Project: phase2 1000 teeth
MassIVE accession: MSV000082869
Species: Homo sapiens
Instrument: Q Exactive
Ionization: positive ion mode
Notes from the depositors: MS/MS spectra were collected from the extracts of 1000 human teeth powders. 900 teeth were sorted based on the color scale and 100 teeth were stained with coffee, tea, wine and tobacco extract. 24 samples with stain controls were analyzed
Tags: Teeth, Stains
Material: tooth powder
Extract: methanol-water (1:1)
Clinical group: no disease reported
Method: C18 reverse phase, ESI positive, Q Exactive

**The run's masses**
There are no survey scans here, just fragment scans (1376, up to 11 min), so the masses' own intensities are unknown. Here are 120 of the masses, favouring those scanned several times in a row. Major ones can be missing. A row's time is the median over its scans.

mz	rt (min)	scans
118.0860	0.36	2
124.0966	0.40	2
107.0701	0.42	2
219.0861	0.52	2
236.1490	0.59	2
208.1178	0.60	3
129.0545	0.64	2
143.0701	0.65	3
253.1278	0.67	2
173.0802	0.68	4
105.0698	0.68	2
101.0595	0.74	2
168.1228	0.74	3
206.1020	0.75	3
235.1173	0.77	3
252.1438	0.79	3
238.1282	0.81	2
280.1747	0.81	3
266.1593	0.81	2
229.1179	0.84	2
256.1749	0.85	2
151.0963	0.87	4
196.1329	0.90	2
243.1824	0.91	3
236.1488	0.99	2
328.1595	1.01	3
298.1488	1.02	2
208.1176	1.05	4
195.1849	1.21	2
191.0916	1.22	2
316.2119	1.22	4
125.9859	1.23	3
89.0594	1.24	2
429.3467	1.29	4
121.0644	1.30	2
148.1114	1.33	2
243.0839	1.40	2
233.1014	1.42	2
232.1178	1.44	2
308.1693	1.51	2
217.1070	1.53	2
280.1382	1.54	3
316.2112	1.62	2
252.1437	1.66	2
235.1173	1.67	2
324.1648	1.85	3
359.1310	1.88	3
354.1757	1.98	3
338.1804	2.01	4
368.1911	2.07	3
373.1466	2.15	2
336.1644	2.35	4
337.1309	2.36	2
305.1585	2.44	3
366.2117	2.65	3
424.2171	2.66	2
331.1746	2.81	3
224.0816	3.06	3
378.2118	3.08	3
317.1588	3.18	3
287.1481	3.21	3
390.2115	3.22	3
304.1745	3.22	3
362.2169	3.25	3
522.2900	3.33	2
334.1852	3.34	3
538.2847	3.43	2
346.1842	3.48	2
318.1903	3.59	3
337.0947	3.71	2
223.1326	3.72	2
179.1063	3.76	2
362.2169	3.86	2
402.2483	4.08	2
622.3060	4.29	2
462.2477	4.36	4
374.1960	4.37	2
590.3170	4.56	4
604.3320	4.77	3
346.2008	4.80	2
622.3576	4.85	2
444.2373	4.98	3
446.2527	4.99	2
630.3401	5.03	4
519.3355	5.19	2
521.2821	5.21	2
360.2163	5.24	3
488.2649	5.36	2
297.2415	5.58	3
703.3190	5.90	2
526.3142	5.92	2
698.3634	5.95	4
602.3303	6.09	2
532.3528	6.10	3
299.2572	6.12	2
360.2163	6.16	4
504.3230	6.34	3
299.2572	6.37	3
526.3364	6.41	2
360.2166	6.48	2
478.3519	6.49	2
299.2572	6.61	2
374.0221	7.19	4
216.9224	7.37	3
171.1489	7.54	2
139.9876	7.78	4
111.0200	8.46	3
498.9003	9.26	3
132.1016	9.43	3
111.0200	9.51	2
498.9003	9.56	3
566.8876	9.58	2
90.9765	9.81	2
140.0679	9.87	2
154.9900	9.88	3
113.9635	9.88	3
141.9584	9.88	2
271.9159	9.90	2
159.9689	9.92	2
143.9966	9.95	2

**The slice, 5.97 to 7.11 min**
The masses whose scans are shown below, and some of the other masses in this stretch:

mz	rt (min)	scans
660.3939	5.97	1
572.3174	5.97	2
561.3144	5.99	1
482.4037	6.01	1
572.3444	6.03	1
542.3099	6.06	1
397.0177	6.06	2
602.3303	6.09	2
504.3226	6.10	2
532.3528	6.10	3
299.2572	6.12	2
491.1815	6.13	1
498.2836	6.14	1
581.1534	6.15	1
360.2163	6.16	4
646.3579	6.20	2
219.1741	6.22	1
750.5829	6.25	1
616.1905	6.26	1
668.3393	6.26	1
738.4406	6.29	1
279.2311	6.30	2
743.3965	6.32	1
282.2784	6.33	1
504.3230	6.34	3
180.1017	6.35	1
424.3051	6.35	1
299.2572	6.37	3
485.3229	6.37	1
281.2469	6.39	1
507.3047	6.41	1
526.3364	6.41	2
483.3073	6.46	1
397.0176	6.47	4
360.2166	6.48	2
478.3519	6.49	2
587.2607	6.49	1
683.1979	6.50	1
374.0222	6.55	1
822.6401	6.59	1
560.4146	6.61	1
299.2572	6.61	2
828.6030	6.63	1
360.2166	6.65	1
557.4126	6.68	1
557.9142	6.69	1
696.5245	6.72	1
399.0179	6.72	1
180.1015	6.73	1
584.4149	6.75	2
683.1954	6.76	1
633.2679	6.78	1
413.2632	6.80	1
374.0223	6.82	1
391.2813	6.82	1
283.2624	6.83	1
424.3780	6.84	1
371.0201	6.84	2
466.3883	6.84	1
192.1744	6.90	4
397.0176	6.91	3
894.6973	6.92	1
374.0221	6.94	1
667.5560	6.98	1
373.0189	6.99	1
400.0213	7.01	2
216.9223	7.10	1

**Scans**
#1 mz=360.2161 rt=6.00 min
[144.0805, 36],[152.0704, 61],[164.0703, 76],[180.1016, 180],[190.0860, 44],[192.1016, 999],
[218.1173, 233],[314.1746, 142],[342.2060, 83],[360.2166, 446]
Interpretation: The ion is C21H30NO4+.
Peak assignments:
  152.0704 = C8H10NO2+
  164.0703 = C9H10NO2+ loss of C12H20O2
  180.1016 = C10H14NO2+ loss of C11H16O2
  190.0860 = C11H12NO2+ loss of C10H18O2
  192.1016 = C11H14NO2+ loss of C10H16O2
  218.1173 = C13H16NO2+ loss of C8H14O2
  314.1746 = C19H24NO3+ loss of C2H6O
  342.2060 = C21H28NO3+ loss of H2O
  360.2166 = precursor

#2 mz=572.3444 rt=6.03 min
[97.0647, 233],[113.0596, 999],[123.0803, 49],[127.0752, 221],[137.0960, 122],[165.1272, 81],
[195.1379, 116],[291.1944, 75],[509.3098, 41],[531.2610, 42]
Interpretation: Likely formula C29H46O10 ([M+NH4]+, ion C29H50NO10+).
Peak assignments:
  97.0647 = C6H9O+
  113.0596 = C6H9O2+
  123.0803 = C8H11O+
  127.0752 = C7H11O2+
  137.0960 = C9H13O+
  165.1272 = C11H17O+
  195.1379 = C12H19O2+
  291.1944 = C18H27O3+
  509.3098 = C28H45O8+ loss of CH5NO2

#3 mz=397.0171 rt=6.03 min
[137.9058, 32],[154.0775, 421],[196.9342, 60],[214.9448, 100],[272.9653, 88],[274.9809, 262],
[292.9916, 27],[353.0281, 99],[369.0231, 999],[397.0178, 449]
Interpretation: Mass differences fit CO to 369.0231. Formula candidates: C19H14BrN2O3+, score 0.35. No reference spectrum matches.

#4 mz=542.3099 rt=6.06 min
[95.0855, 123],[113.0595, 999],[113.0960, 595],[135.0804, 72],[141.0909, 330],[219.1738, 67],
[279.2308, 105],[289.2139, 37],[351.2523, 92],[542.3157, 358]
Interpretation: Likely formula C31H40O7 ([M+NH4]+, ion C31H44NO7+). Likely class: Benzene and substituted derivatives.
Peak assignments:
  95.0855 = C7H11+
  113.0595 = C6H9O2+
  113.0960 = C7H13O+
  135.0804 = C9H11O+
  141.0909 = C8H13O2+
  219.1738 = C15H23O+
  279.2308 = C18H31O2+
  351.2523 = C21H35O4+ loss of C10H9NO3
  542.3157 = precursor

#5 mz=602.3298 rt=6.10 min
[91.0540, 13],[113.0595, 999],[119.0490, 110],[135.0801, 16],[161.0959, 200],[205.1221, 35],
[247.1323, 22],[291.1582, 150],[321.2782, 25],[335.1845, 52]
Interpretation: Tentatively C=C(C)C(=O)OCCOCCOCCOc1ccc(C(C)(C)c2ccc(OCCOCCOC(=O)C(=C)C)cc2)cc1 (C33H44O9, [M+NH4]+). Likely class: Benzene and substituted derivatives.
Peak assignments:
  113.0595 = C6H9O2+
  119.0490 = C8H7O+
  161.0959 = C11H13O+
  291.1582 = C17H23O4+
  335.1845 = C19H27O5+
Chance of each structure for C33H44O9 [M+NH4]+:
  C=C(C)C(=O)OCCOCCOCCOc1ccc(C(C)(C)c2ccc(OCCOCCOC(=O)C(=C)C)cc2)cc1 0.68
  other 0.32

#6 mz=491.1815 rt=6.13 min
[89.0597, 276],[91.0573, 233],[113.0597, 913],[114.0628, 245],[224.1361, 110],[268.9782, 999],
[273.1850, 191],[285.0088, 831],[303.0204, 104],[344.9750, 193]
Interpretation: By mass alone: 113.0597 C6H9O2+, 89.0597 C4H9O2+. No confident formula. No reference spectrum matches.

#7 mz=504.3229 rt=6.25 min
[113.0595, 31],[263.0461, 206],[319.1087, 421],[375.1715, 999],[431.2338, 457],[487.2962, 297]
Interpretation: Tentatively CC(C)(C)c1cc2c(c(C(C)(C)C)c1)OP(=O)(O)Oc1c(cc(C(C)(C)C)cc1C(C)(C)C)C2 (C29H43O4P, [M+NH4]+).
Peak assignments:
  263.0461 = C13H12O4P+
  319.1087 = C17H20O4P+ loss of C12H27N
  375.1715 = C21H28O4P+ loss of C8H19N
  431.2338 = C25H36O4P+ loss of C4H11N
  487.2962 = C29H44O4P+ loss of NH3
Chance of each structure for C29H43O4P [M+NH4]+:
  CC(C)(C)c1cc2c(c(C(C)(C)C)c1)OP(=O)(O)Oc1c(cc(C(C)(C)C)cc1C(C)(C)C)C2 0.63
  other 0.37

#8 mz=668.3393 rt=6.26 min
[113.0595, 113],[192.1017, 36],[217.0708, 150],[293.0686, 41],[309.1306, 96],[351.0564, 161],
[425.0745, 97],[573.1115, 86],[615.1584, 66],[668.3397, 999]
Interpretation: The ion is C35H51NNaO10+. This ion alone may not settle the call.
Peak assignments:
  113.0595 = C6H9O2+
  192.1017 = C11H14NO2+
  217.0708 = C9H13O6+
  293.0686 = C17H11NO4+•
  309.1306 = C14H22NaO6+
  668.3397 = precursor

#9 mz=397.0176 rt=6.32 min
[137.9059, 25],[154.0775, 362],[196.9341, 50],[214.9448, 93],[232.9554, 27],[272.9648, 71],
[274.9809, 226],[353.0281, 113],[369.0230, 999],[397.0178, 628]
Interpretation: Mass differences fit CO to 369.0230, CO2 to 353.0281. Formula candidates: C19H14BrN2O3+, score 0.32. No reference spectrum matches.

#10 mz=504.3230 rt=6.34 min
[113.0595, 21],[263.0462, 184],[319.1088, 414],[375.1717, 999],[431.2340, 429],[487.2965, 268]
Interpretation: Tentatively CC(C)(C)c1cc2c(c(C(C)(C)C)c1)OP(=O)(O)Oc1c(cc(C(C)(C)C)cc1C(C)(C)C)C2 (C29H43O4P, [M+NH4]+).
Peak assignments:
  263.0462 = C13H12O4P+
  319.1088 = C17H20O4P+ loss of C12H27N
  375.1717 = C21H28O4P+ loss of C8H19N
  431.2340 = C25H36O4P+ loss of C4H11N
  487.2965 = C29H44O4P+ loss of NH3
Chance of each structure for C29H43O4P [M+NH4]+:
  CC(C)(C)c1cc2c(c(C(C)(C)C)c1)OP(=O)(O)Oc1c(cc(C(C)(C)C)cc1C(C)(C)C)C2 0.63
  other 0.37

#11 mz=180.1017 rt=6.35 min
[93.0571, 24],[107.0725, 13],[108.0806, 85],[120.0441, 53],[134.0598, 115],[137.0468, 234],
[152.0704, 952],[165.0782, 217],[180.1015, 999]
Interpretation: The ion is C10H14NO2+. Likely class: Benzene and substituted derivatives.
Peak assignments:
  108.0806 = C7H10N+ loss of C3H4O2
  120.0441 = C7H6NO+ loss of C3H8O
  134.0598 = C8H8NO+ loss of C2H6O
  137.0468 = C7H7NO2+•
  152.0704 = C8H10NO2+ loss of C2H4
  165.0782 = C9H11NO2+•
  180.1015 = precursor

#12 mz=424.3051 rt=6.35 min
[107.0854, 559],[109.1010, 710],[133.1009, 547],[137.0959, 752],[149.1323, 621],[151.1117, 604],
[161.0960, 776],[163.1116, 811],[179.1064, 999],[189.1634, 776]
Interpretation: Likely formula C24H38O5 ([M+NH4]+, ion C24H42NO5+).
Peak assignments:
  107.0854 = C8H11+
  109.1010 = C8H13+
  133.1009 = C10H13+
  137.0959 = C9H13O+
  149.1323 = C11H17+
  151.1117 = C10H15O+
  161.0960 = C11H13O+
  163.1116 = C11H15O+
  179.1064 = C11H15O2+
  189.1634 = C14H21+

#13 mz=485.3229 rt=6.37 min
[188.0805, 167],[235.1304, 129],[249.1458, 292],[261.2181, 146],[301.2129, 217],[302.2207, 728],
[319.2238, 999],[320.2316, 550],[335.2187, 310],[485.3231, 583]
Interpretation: Formula candidates: C28H46NaO5+, score 0.11. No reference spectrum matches.

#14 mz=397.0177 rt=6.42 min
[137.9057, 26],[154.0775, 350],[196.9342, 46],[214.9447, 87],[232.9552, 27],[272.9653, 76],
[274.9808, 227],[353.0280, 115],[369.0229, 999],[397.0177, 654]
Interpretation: Mass differences fit CO to 369.0229, CO2 to 353.0280. Formula candidates: C19H14BrN2O3+, score 0.22. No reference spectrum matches.

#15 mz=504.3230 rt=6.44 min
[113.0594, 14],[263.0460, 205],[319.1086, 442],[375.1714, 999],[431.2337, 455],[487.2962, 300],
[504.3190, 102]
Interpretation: Tentatively CC(C)(C)c1cc2c(c(C(C)(C)C)c1)OP(=O)(O)Oc1c(cc(C(C)(C)C)cc1C(C)(C)C)C2 (C29H43O4P, [M+NH4]+).
Peak assignments:
  263.0460 = C13H12O4P+
  319.1086 = C17H20O4P+ loss of C12H27N
  375.1714 = C21H28O4P+ loss of C8H19N
  431.2337 = C25H36O4P+ loss of C4H11N
  487.2962 = C29H44O4P+ loss of NH3
  504.3190 = precursor
Chance of each structure for C29H43O4P [M+NH4]+:
  CC(C)(C)c1cc2c(c(C(C)(C)C)c1)OP(=O)(O)Oc1c(cc(C(C)(C)C)cc1C(C)(C)C)C2 0.63
  other 0.37

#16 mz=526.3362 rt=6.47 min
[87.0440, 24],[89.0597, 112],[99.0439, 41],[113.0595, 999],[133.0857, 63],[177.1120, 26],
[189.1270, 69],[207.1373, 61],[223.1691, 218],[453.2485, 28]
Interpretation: Likely formula C28H44O8 ([M+NH4]+, ion C28H48NO8+).
Peak assignments:
  99.0439 = C5H7O2+
  113.0595 = C6H9O2+
  189.1270 = C13H17O+
  207.1373 = C13H19O2+
  223.1691 = C14H23O2+

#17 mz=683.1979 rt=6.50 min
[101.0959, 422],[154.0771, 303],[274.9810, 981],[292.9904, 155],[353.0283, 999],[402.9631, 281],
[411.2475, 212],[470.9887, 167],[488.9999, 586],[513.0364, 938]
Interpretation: By mass alone: 101.0959 C6H13O+. No confident formula. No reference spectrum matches.

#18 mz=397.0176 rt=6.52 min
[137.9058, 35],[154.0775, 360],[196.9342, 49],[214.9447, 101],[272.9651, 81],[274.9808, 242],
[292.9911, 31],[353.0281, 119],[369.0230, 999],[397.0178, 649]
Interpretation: Mass differences fit CO to 369.0230, CO2 to 353.0281. Formula candidates: C19H14BrN2O3+, score 0.32. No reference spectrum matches.

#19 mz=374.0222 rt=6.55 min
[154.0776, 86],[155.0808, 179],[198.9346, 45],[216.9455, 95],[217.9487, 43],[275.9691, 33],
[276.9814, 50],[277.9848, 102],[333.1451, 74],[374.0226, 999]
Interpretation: Likely inorganic or metal-containing ion.

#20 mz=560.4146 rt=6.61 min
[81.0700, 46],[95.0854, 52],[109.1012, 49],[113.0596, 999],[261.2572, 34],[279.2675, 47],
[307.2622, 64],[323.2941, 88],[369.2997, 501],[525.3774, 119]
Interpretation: Ion formula probably C30H58NO8+.
Peak assignments:
  81.0700 = C6H9+
  95.0854 = C7H11+
  109.1012 = C8H13+
  113.0596 = C6H9O2+
  279.2675 = C19H35O+
  307.2622 = C20H35O2+
  323.2941 = C21H39O2+
  369.2997 = C22H41O4+ loss of C8H17NO4
  525.3774 = C30H53O7+ loss of H2O + NH3

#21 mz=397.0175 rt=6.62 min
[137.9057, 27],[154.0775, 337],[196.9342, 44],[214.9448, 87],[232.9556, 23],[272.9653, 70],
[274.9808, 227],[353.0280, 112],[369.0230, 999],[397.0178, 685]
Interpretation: Mass differences fit CO to 369.0230, CO2 to 353.0280. Formula candidates: C19H14BrN2O3+, score 0.32. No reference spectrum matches.

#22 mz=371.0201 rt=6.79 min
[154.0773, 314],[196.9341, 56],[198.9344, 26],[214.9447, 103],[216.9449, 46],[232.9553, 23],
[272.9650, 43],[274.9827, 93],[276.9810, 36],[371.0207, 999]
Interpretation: Likely inorganic or metal-containing ion.

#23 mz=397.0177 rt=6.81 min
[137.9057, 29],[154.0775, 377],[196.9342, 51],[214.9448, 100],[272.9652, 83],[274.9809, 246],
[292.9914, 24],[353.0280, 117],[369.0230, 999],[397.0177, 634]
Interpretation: Mass differences fit CO to 369.0230, CO2 to 353.0280. Formula candidates: C19H14BrN2O3+, score 0.32. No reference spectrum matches.

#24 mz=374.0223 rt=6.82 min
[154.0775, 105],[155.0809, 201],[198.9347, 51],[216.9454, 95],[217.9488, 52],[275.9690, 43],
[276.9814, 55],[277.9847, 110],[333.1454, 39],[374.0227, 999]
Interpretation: Likely inorganic or metal-containing ion.

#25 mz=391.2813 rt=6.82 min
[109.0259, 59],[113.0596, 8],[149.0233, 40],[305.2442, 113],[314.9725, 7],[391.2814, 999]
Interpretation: Likely formula C22H40O4 ([M+Na]+, ion C22H40NaO4+).
Peak assignments:
  109.0259 = C4H6NaO2+
  113.0596 = C6H9O2+
  305.2442 = C18H34NaO2+ loss of C4H6O2
  391.2814 = precursor

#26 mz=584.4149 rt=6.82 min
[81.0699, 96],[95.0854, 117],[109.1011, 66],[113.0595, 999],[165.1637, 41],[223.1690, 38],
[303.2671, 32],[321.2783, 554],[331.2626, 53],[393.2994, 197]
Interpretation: Formula candidates: C32H58NO8+, score 0.79. If right, neutral C32H54O8, [M+NH4]+. If C32H58NO8+: assigned product ions: 393.2994 C24H41O4+, 331.2626 C22H35O2+, 321.2783 C21H37O2+, 165.1637 C12H21+, 113.0595 C6H9O2+, 109.1011 C8H13+, 95.0854 C7H11+, 81.0699 C6H9+. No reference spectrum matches.

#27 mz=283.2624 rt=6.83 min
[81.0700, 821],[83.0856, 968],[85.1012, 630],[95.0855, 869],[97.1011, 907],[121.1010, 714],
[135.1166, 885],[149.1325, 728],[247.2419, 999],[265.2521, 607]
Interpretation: The ion is C18H35O2+.
Peak assignments:
  81.0700 = C6H9+
  83.0856 = C6H11+
  85.1012 = C6H13+ loss of C12H22O2
  95.0855 = C7H11+ loss of C11H24O2
  97.1011 = C7H13+ loss of C11H22O2
  121.1010 = C9H13+
  135.1166 = C10H15+
  149.1325 = C11H17+
  247.2419 = C18H31+ loss of 2 H2O
  265.2521 = C18H33O+ loss of H2O

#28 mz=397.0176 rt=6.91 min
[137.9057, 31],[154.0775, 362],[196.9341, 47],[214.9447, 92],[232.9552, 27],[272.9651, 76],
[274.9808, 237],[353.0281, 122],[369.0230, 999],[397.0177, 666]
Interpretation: Mass differences fit CO to 369.0230, CO2 to 353.0281. Formula candidates: C19H14BrN2O3+, score 0.33. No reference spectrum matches.

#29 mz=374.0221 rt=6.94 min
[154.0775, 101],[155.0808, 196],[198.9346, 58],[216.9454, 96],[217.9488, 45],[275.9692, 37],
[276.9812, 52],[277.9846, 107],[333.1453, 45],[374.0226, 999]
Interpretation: Likely inorganic or metal-containing ion.

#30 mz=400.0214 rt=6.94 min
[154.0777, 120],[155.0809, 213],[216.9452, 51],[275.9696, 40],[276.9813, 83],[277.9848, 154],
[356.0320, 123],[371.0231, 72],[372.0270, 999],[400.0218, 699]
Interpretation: Mass differences fit CO to 372.0270, CO2 to 356.0320. No confident formula. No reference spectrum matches.

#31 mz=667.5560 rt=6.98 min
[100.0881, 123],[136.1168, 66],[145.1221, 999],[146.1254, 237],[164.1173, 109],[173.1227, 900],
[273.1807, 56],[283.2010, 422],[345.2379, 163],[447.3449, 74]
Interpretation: By mass alone: 164.1173 C9H14N3+, 145.1221 C8H17O2+. No confident formula. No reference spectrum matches.

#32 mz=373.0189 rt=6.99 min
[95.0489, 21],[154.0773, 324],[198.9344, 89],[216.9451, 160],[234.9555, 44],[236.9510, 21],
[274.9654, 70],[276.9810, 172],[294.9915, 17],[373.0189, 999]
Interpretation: Likely inorganic or metal-containing ion.

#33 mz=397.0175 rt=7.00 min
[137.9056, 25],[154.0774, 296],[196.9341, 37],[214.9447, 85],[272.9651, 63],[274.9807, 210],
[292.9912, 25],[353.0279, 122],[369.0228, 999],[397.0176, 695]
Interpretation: Mass differences fit CO to 369.0228, CO2 to 353.0279. Formula candidates: C19H14BrN2O3+, score 0.33. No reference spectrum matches.

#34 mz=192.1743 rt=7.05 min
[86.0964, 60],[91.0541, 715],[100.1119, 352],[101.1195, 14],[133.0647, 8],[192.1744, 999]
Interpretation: The ion is C13H22N+. Likely class: Benzene and substituted derivatives.
Peak assignments:
  86.0964 = C5H12N+ loss of C8H10
  91.0541 = C7H7+ loss of C6H15N
  100.1119 = C6H14N+ loss of C7H8
  192.1744 = precursor

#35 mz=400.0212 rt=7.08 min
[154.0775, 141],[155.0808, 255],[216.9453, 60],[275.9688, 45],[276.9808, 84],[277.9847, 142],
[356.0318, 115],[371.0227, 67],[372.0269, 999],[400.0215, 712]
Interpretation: Mass differences fit CO to 372.0269, CO2 to 356.0318. No confident formula. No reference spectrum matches.

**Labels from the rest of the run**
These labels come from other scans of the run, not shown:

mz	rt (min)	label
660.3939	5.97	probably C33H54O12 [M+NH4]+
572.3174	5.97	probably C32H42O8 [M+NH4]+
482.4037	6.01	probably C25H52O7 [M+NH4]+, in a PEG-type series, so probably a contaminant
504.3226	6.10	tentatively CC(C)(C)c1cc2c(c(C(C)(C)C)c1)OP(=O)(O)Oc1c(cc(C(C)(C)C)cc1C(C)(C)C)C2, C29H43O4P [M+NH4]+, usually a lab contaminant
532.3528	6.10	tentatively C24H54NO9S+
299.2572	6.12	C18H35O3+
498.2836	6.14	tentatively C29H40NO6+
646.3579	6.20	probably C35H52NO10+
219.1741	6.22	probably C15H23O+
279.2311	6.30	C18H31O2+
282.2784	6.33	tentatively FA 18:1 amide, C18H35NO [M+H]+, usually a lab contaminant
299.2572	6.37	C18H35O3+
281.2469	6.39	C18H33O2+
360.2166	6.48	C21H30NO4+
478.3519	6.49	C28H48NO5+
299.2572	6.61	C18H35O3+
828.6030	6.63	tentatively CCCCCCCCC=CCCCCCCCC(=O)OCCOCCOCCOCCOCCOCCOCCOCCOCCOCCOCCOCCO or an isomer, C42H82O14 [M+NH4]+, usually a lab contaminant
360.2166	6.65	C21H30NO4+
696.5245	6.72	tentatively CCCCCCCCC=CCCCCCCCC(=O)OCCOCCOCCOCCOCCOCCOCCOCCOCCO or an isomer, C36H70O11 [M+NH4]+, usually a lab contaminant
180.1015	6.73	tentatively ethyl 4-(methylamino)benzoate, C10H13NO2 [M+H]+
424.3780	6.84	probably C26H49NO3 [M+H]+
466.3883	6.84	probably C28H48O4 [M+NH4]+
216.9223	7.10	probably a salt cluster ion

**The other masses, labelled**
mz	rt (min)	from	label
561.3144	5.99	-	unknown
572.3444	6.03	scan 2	probably C29H46O10 [M+NH4]+
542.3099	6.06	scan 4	probably C31H40O7 [M+NH4]+
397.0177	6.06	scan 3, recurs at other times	unknown (perhaps background, or a peak's tail)
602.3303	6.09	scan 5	tentatively C=C(C)C(=O)OCCOCCOCCOc1ccc(C(C)(C)c2ccc(OCCOCCOC(=O)C(=C)C)cc2)cc1, C33H44O9 [M+NH4]+, usually a lab contaminant
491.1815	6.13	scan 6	unknown
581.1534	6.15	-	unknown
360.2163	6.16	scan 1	C21H30NO4+
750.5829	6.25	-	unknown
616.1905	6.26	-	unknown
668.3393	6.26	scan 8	probably C35H51NNaO10+
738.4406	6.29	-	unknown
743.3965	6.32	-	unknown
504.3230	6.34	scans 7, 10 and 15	tentatively CC(C)(C)c1cc2c(c(C(C)(C)C)c1)OP(=O)(O)Oc1c(cc(C(C)(C)C)cc1C(C)(C)C)C2, C29H43O4P [M+NH4]+, usually a lab contaminant
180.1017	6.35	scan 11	C10H14NO2+
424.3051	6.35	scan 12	probably C24H38O5 [M+NH4]+
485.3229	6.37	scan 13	unknown
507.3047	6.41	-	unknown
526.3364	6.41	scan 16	probably C28H44O8 [M+NH4]+
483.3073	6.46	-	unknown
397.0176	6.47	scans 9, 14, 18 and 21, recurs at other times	unknown (perhaps background, or a peak's tail)
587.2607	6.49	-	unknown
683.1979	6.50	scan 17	unknown
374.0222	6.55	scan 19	probably an inorganic or metal-containing ion
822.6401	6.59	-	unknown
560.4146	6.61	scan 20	tentatively C30H58NO8+
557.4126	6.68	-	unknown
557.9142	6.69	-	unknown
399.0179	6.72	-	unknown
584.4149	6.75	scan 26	unknown
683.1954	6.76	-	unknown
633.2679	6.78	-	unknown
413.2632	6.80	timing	probably [M+2Na-H]+ of the molecule that gives 391.2813 (C22H40O4)
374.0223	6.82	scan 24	probably an inorganic or metal-containing ion
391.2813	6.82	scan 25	probably C22H40O4 [M+Na]+
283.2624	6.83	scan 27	C18H35O2+
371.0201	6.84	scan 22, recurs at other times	probably an inorganic or metal-containing ion (perhaps background, or a peak's tail)
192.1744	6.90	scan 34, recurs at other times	C13H22N+ (perhaps background, or a peak's tail)
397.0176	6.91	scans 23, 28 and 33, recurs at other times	unknown (perhaps background, or a peak's tail)
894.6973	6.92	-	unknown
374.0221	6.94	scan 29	probably an inorganic or metal-containing ion
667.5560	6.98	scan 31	unknown
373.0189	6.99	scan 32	probably an inorganic or metal-containing ion
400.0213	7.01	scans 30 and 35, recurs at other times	unknown (perhaps background, or a peak's tail)

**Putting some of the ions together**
- At 6.82 min, 2 masses probably come from one molecule, C22H40O4: 391.2813 [M+Na]+ and 413.2632 [M+2Na-H]+.